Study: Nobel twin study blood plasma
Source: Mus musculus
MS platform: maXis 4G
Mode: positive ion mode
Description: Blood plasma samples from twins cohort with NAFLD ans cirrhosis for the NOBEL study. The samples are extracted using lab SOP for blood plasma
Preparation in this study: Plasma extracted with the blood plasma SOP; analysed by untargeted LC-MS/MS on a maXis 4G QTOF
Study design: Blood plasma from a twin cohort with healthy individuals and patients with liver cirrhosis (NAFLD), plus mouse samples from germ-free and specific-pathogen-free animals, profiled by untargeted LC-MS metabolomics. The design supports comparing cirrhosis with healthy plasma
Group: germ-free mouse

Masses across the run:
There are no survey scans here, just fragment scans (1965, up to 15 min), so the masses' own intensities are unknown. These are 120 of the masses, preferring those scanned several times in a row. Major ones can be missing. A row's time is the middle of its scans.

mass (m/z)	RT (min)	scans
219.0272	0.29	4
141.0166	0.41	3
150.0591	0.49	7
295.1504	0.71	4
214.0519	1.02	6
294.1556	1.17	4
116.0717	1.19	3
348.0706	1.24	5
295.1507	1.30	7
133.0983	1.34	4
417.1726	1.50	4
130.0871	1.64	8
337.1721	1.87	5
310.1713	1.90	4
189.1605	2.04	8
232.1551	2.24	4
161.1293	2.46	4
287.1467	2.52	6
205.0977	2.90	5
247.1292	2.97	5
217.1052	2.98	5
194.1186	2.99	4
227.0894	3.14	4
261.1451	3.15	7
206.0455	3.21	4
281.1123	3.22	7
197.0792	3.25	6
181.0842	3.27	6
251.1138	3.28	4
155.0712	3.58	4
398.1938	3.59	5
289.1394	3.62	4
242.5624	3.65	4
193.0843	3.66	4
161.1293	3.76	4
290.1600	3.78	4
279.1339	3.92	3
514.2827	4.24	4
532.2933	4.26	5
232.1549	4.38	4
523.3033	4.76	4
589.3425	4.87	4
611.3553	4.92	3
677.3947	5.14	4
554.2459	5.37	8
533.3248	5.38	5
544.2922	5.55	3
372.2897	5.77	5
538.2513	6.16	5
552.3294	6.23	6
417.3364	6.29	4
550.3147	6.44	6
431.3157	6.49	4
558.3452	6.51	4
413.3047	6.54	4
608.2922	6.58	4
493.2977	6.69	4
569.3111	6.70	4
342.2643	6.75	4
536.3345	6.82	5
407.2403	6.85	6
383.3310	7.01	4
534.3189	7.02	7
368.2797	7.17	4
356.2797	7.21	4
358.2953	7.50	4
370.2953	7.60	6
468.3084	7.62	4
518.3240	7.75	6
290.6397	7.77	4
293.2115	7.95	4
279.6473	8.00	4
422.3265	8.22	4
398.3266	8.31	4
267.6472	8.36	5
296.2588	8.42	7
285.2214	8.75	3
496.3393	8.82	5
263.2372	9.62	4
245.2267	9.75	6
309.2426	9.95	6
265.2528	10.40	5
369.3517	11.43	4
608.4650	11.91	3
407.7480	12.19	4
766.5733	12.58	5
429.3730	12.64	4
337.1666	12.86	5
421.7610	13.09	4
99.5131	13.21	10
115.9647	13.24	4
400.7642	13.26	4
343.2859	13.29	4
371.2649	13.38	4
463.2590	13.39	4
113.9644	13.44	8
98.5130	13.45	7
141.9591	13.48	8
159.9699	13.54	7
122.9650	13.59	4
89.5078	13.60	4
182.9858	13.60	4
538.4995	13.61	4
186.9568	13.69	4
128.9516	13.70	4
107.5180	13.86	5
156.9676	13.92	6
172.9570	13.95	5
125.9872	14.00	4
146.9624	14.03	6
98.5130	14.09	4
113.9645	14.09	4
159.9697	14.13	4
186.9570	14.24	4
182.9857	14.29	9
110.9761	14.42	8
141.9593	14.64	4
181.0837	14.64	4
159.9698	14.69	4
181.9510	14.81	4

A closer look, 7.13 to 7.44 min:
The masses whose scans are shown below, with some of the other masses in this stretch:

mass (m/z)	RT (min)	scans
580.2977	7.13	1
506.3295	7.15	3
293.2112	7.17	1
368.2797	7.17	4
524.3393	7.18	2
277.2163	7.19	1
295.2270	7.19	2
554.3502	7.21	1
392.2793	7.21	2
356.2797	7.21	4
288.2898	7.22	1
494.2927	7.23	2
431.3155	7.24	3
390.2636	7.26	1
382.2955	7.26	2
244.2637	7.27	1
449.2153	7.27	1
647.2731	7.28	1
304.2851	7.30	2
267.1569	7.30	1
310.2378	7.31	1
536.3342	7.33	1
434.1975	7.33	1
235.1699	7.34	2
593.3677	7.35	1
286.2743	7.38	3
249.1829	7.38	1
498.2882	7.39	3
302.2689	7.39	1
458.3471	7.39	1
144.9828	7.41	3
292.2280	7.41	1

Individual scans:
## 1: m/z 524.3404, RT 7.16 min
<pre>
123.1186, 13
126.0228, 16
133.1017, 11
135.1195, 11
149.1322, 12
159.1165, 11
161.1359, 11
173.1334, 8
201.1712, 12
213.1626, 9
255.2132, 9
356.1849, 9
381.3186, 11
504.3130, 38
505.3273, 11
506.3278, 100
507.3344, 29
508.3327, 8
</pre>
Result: Likely formula C29H49NO5S ([M+H]+, ion C29H50NO5S+).

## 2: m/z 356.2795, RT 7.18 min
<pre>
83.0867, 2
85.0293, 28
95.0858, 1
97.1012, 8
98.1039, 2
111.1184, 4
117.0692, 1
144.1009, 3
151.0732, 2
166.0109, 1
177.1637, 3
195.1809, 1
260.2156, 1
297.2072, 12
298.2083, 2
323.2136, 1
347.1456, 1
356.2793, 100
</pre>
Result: The ion is C20H38NO4+. This scan alone may not settle the call. (p = 0.94).
Assigned peaks: 83.0867 C6H11+; 85.0293 C4H5O2+; 95.0858 C7H11+; 97.1012 C7H13+; 111.1184 C8H15+; 297.2072 C17H29O4+ (C3H9N lost); 356.2793 C20H38NO4+ precursor

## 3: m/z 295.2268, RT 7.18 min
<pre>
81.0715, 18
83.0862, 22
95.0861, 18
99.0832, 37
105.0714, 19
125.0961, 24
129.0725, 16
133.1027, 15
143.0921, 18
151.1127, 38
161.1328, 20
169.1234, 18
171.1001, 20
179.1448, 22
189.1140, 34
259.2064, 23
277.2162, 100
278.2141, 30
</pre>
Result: The ion is C18H31O3+. (p = 1.00).
Assigned peaks: 83.0862 C6H11+; 95.0861 C7H11+; 105.0714 C8H9+; 125.0961 C8H13O+; 133.1027 C10H13+; 151.1127 C10H15O+; 161.1328 C12H17+; 169.1234 C10H17O2+; 179.1448 C12H19O+; 259.2064 C18H27O+ (2 H2O lost); 277.2162 C18H29O2+ (H2O lost)

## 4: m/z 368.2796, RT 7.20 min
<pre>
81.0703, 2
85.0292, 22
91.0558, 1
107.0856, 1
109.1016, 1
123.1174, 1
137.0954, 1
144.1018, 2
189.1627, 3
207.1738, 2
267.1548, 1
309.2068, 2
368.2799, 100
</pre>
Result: Lipid: CAR 14:2 (C21H37NO4, [M+H]+). Double-bond position and branching are not determined.
Assigned peaks: 81.0703 C6H9+; 85.0292 C4H5O2+; 144.1018 C7H14NO2+; 309.2068 C18H29O4+ (C3H9N lost); 368.2799 C21H38NO4+ precursor

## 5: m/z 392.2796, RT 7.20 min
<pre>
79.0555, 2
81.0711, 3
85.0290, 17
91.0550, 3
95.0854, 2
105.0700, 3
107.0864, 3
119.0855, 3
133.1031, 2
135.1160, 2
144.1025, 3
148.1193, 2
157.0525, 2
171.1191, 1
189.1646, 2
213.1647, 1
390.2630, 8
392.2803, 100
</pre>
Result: A weak lead: CAR 16:4, C23H37NO4, [M+H]+. (p = 0.71).
Assigned peaks: 79.0555 C6H7+; 81.0711 C6H9+; 85.0290 C4H5O2+; 91.0550 C7H7+; 95.0854 C7H11+; 105.0700 C8H9+; 107.0864 C8H11+; 119.0855 C9H11+; 144.1025 C7H14NO2+; 157.0525 C10H7NO+•; 189.1646 C14H21+; 213.1647 C16H21+; 392.2803 C23H38NO4+ precursor

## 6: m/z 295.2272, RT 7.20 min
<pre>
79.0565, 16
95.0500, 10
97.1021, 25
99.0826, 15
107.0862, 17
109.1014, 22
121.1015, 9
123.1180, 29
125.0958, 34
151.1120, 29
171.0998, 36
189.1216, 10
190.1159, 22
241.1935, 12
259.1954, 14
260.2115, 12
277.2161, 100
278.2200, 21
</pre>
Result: The ion is C18H31O3+.

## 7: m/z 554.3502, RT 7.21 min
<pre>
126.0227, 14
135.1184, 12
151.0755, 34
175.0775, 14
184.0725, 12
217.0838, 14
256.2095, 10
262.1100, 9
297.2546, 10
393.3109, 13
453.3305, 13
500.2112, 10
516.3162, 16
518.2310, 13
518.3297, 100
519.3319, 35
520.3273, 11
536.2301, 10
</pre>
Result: Ion formula probably C30H52NO6S+.

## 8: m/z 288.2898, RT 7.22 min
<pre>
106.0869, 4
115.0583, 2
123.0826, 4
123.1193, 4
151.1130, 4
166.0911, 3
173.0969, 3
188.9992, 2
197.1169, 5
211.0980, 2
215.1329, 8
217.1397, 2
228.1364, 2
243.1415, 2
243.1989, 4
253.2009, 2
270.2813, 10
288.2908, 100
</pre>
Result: The ion is C17H38NO2+.

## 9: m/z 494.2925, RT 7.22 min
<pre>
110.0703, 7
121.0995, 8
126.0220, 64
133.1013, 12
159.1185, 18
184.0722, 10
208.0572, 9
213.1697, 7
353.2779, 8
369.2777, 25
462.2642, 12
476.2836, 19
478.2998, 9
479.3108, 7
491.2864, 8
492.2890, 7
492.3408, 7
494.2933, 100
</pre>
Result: The ion is C27H44NO5S+. (p = 0.93).
Assigned peaks: 126.0220 C2H8NO3S+; 133.1013 C10H13+; 159.1185 C12H15+; 208.0572 C11H12O2S+•; 476.2836 C27H42NO4S+ (H2O lost); 494.2933 C27H44NO5S+ precursor

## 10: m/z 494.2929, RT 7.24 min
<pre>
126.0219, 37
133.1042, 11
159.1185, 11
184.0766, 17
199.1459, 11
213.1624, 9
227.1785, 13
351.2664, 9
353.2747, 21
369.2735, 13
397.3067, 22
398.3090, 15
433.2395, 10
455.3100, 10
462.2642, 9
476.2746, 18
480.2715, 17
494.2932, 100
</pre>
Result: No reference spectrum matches. No confident formula. Neutral losses: C2H8NO4P to 353.2747. Small ions: 159.1185 C12H15+.

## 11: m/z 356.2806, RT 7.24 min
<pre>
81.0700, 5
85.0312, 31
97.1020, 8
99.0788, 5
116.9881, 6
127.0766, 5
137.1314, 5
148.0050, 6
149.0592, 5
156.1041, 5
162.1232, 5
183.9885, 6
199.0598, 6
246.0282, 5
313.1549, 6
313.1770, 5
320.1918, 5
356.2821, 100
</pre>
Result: The ion is C20H38NO4+. This scan alone may not settle the call.

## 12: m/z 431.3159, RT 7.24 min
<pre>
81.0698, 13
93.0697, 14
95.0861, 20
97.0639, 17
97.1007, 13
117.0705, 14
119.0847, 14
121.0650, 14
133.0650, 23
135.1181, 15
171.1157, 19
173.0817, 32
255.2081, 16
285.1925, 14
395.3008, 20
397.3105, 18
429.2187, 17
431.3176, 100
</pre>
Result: The ion is C27H43O4+.

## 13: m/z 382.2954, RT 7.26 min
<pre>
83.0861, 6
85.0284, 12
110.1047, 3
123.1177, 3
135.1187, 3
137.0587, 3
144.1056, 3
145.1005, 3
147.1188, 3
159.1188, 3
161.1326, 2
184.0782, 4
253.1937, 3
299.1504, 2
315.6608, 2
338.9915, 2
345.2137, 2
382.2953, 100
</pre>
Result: The ion is C22H40NO4+.

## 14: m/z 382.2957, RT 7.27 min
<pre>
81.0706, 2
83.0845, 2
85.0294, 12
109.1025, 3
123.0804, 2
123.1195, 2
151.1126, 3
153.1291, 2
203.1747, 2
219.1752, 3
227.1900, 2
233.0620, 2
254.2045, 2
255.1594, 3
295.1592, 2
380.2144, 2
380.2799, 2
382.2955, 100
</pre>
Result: Ion formula probably C22H40NO4+.

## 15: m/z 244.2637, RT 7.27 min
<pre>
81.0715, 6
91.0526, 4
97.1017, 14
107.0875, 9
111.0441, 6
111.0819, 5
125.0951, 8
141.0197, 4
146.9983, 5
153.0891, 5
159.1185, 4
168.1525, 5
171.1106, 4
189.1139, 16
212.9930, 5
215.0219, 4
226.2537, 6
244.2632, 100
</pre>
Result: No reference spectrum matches. No confident formula. Neutral losses: H2O to 226.2537.

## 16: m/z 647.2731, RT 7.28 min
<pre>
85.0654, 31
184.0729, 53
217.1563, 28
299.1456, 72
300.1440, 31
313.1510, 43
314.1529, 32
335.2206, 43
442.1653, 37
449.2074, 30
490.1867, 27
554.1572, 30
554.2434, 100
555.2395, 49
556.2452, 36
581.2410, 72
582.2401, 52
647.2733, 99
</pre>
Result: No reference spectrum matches. No confident formula. Small ions: 85.0654 C5H9O+.

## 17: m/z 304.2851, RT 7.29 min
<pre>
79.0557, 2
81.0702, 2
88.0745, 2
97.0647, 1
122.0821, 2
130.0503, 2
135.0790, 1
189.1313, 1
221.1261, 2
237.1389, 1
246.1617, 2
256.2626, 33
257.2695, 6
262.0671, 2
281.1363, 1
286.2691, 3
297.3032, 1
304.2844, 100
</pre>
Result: Ion formula probably C17H38NO3+. This scan alone may not settle the call.

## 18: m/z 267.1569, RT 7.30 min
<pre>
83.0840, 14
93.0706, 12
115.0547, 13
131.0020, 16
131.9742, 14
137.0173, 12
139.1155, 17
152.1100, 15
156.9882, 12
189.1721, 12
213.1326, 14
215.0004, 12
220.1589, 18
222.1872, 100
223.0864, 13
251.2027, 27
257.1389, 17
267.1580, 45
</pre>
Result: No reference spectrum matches. No confident formula.

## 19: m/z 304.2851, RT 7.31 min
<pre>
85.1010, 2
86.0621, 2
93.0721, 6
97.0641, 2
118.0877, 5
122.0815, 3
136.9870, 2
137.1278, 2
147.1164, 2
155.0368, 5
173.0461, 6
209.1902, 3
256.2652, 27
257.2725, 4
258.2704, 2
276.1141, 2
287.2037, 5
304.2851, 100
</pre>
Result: Ion formula probably C17H38NO3+. (p = 0.53).
Assigned peaks: 85.1010 C6H13+; 118.0877 C5H12NO2+; 122.0815 C4H12NO3+; 209.1902 C14H25O+; 256.2652 C16H34NO+ (CH4O2 lost); 304.2851 C17H38NO3+ precursor

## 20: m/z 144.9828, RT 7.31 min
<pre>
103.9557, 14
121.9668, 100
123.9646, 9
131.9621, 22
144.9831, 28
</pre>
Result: Likely inorganic or metal-containing ion. (p = 0.80)

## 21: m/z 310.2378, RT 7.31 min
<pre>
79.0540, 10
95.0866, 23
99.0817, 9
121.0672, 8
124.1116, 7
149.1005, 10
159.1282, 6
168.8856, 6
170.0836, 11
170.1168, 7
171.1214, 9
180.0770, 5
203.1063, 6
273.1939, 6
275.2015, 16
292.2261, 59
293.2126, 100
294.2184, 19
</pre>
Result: The ion is C18H32NO3+. (p = 0.98).
Assigned peaks: 79.0540 C6H7+; 95.0866 C7H11+; 99.0817 C6H11O+; 275.2015 C18H27O2+ (H2O + NH3 lost); 293.2126 C18H29O3+ (NH3 lost)

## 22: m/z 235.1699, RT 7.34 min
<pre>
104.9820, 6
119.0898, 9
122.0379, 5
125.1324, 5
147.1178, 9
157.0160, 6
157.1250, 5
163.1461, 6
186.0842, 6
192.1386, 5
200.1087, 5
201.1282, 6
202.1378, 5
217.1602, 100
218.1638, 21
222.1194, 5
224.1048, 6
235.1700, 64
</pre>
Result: The ion is C15H23O2+. (p = 0.98).
Assigned peaks: 125.1324 C9H17+; 147.1178 C11H15+ (C4H8O2 lost); 201.1282 C14H17O+; 217.1602 C15H21O+ (H2O lost); 235.1700 C15H23O2+ precursor

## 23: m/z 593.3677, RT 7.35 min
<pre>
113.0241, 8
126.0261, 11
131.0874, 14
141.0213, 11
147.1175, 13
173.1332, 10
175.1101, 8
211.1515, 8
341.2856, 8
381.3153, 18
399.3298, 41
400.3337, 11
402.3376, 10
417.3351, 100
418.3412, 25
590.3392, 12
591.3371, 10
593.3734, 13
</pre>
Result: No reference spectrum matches. No confident formula. Small ions: 173.1332 C13H17+, 147.1175 C11H15+, 113.0241 C5H5O3+.

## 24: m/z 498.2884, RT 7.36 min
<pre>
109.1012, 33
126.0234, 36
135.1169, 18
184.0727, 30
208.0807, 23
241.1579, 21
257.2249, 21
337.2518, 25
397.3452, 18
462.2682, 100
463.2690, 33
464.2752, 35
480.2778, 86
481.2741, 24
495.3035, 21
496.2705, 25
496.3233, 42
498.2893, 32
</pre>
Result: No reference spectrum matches. No confident formula. Neutral losses: 2 H2O to 462.2682. Small ions: 135.1169 C10H15+, 109.1012 C8H13+.

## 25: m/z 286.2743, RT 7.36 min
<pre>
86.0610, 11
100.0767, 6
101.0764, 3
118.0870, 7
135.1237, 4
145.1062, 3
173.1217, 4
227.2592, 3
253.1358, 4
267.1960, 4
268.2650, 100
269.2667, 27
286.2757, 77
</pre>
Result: Likely formula C17H35NO2 ([M+H]+, ion C17H36NO2+). (p = 0.79).
Assigned peaks: 86.0610 C4H8NO+; 100.0767 C5H10NO+; 118.0870 C5H12NO2+; 268.2650 C17H34NO+ (H2O lost); 286.2757 C17H36NO2+ precursor

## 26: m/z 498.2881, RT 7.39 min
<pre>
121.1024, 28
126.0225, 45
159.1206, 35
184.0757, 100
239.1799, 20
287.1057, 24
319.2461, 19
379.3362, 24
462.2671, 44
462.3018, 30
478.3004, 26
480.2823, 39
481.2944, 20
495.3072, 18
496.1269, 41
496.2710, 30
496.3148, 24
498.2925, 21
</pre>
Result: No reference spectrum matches. No confident formula. Small ions: 121.1024 C9H13+.

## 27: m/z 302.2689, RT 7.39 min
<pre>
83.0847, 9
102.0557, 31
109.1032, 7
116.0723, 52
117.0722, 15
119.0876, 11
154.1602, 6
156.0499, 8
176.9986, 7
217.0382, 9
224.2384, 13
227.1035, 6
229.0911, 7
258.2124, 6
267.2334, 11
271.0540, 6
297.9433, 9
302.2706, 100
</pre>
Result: Ion formula probably C17H36NO3+.

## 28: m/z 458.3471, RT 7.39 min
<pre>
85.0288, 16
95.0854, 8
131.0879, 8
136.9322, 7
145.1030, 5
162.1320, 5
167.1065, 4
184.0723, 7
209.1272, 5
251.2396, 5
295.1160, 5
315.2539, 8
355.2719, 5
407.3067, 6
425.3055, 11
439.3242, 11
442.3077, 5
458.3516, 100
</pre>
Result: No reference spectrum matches. No confident formula. Small ions: 95.0854 C7H11+, 85.0288 C4H5O2+.

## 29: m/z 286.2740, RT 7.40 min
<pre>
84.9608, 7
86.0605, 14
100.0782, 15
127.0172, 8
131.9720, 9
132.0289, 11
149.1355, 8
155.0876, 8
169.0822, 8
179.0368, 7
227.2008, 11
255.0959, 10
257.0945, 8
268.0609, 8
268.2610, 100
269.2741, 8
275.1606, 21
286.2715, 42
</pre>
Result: The ion is C17H36NO2+.

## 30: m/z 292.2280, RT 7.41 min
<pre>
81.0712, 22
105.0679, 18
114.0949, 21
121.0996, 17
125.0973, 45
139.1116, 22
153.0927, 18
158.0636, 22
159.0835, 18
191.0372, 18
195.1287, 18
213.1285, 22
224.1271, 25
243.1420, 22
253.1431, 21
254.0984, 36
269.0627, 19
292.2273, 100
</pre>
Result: Ion formula probably C18H30NO2+. Some main peaks are unassigned, so the spectrum may be mixed.

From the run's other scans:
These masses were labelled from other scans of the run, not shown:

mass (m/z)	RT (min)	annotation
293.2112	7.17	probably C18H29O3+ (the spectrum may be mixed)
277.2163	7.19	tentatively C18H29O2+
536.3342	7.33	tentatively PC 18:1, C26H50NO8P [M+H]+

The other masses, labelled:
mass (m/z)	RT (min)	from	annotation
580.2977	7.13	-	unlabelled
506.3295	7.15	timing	probably [M+H-H2O]+ of the molecule that gives 524.3393 (C29H49NO5S)
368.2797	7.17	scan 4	CAR 14:2, C21H37NO4 [M+H]+
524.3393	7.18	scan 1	probably C29H49NO5S [M+H]+
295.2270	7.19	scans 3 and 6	C18H31O3+
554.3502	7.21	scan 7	tentatively C30H52NO6S+
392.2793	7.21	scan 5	tentatively CAR 16:4, C23H37NO4 [M+H]+
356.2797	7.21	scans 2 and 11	probably C20H38NO4+
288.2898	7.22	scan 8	probably C17H38NO2+
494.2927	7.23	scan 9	C27H44NO5S+
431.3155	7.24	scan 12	probably C27H43O4+
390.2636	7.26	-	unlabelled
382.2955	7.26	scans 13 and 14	probably C22H40NO4+
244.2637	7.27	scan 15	unlabelled
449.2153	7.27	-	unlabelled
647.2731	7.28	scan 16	unlabelled
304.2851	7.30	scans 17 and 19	tentatively C17H38NO3+
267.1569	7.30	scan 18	unlabelled
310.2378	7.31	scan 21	C18H32NO3+
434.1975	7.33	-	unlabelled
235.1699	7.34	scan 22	C15H23O2+
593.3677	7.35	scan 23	unlabelled
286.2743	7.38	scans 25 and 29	probably C17H35NO2 [M+H]+
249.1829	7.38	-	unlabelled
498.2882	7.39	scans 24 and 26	unlabelled
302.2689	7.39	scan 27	tentatively C17H36NO3+
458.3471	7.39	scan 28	unlabelled
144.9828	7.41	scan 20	probably an inorganic or metal-containing ion
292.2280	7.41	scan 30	tentatively C18H30NO2+ (the spectrum may be mixed)

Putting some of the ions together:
- At 7.18 min, 2 masses probably come from one molecule, C29H49NO5S: 524.3393 [M+H]+ and 506.3295 [M+H-H2O]+.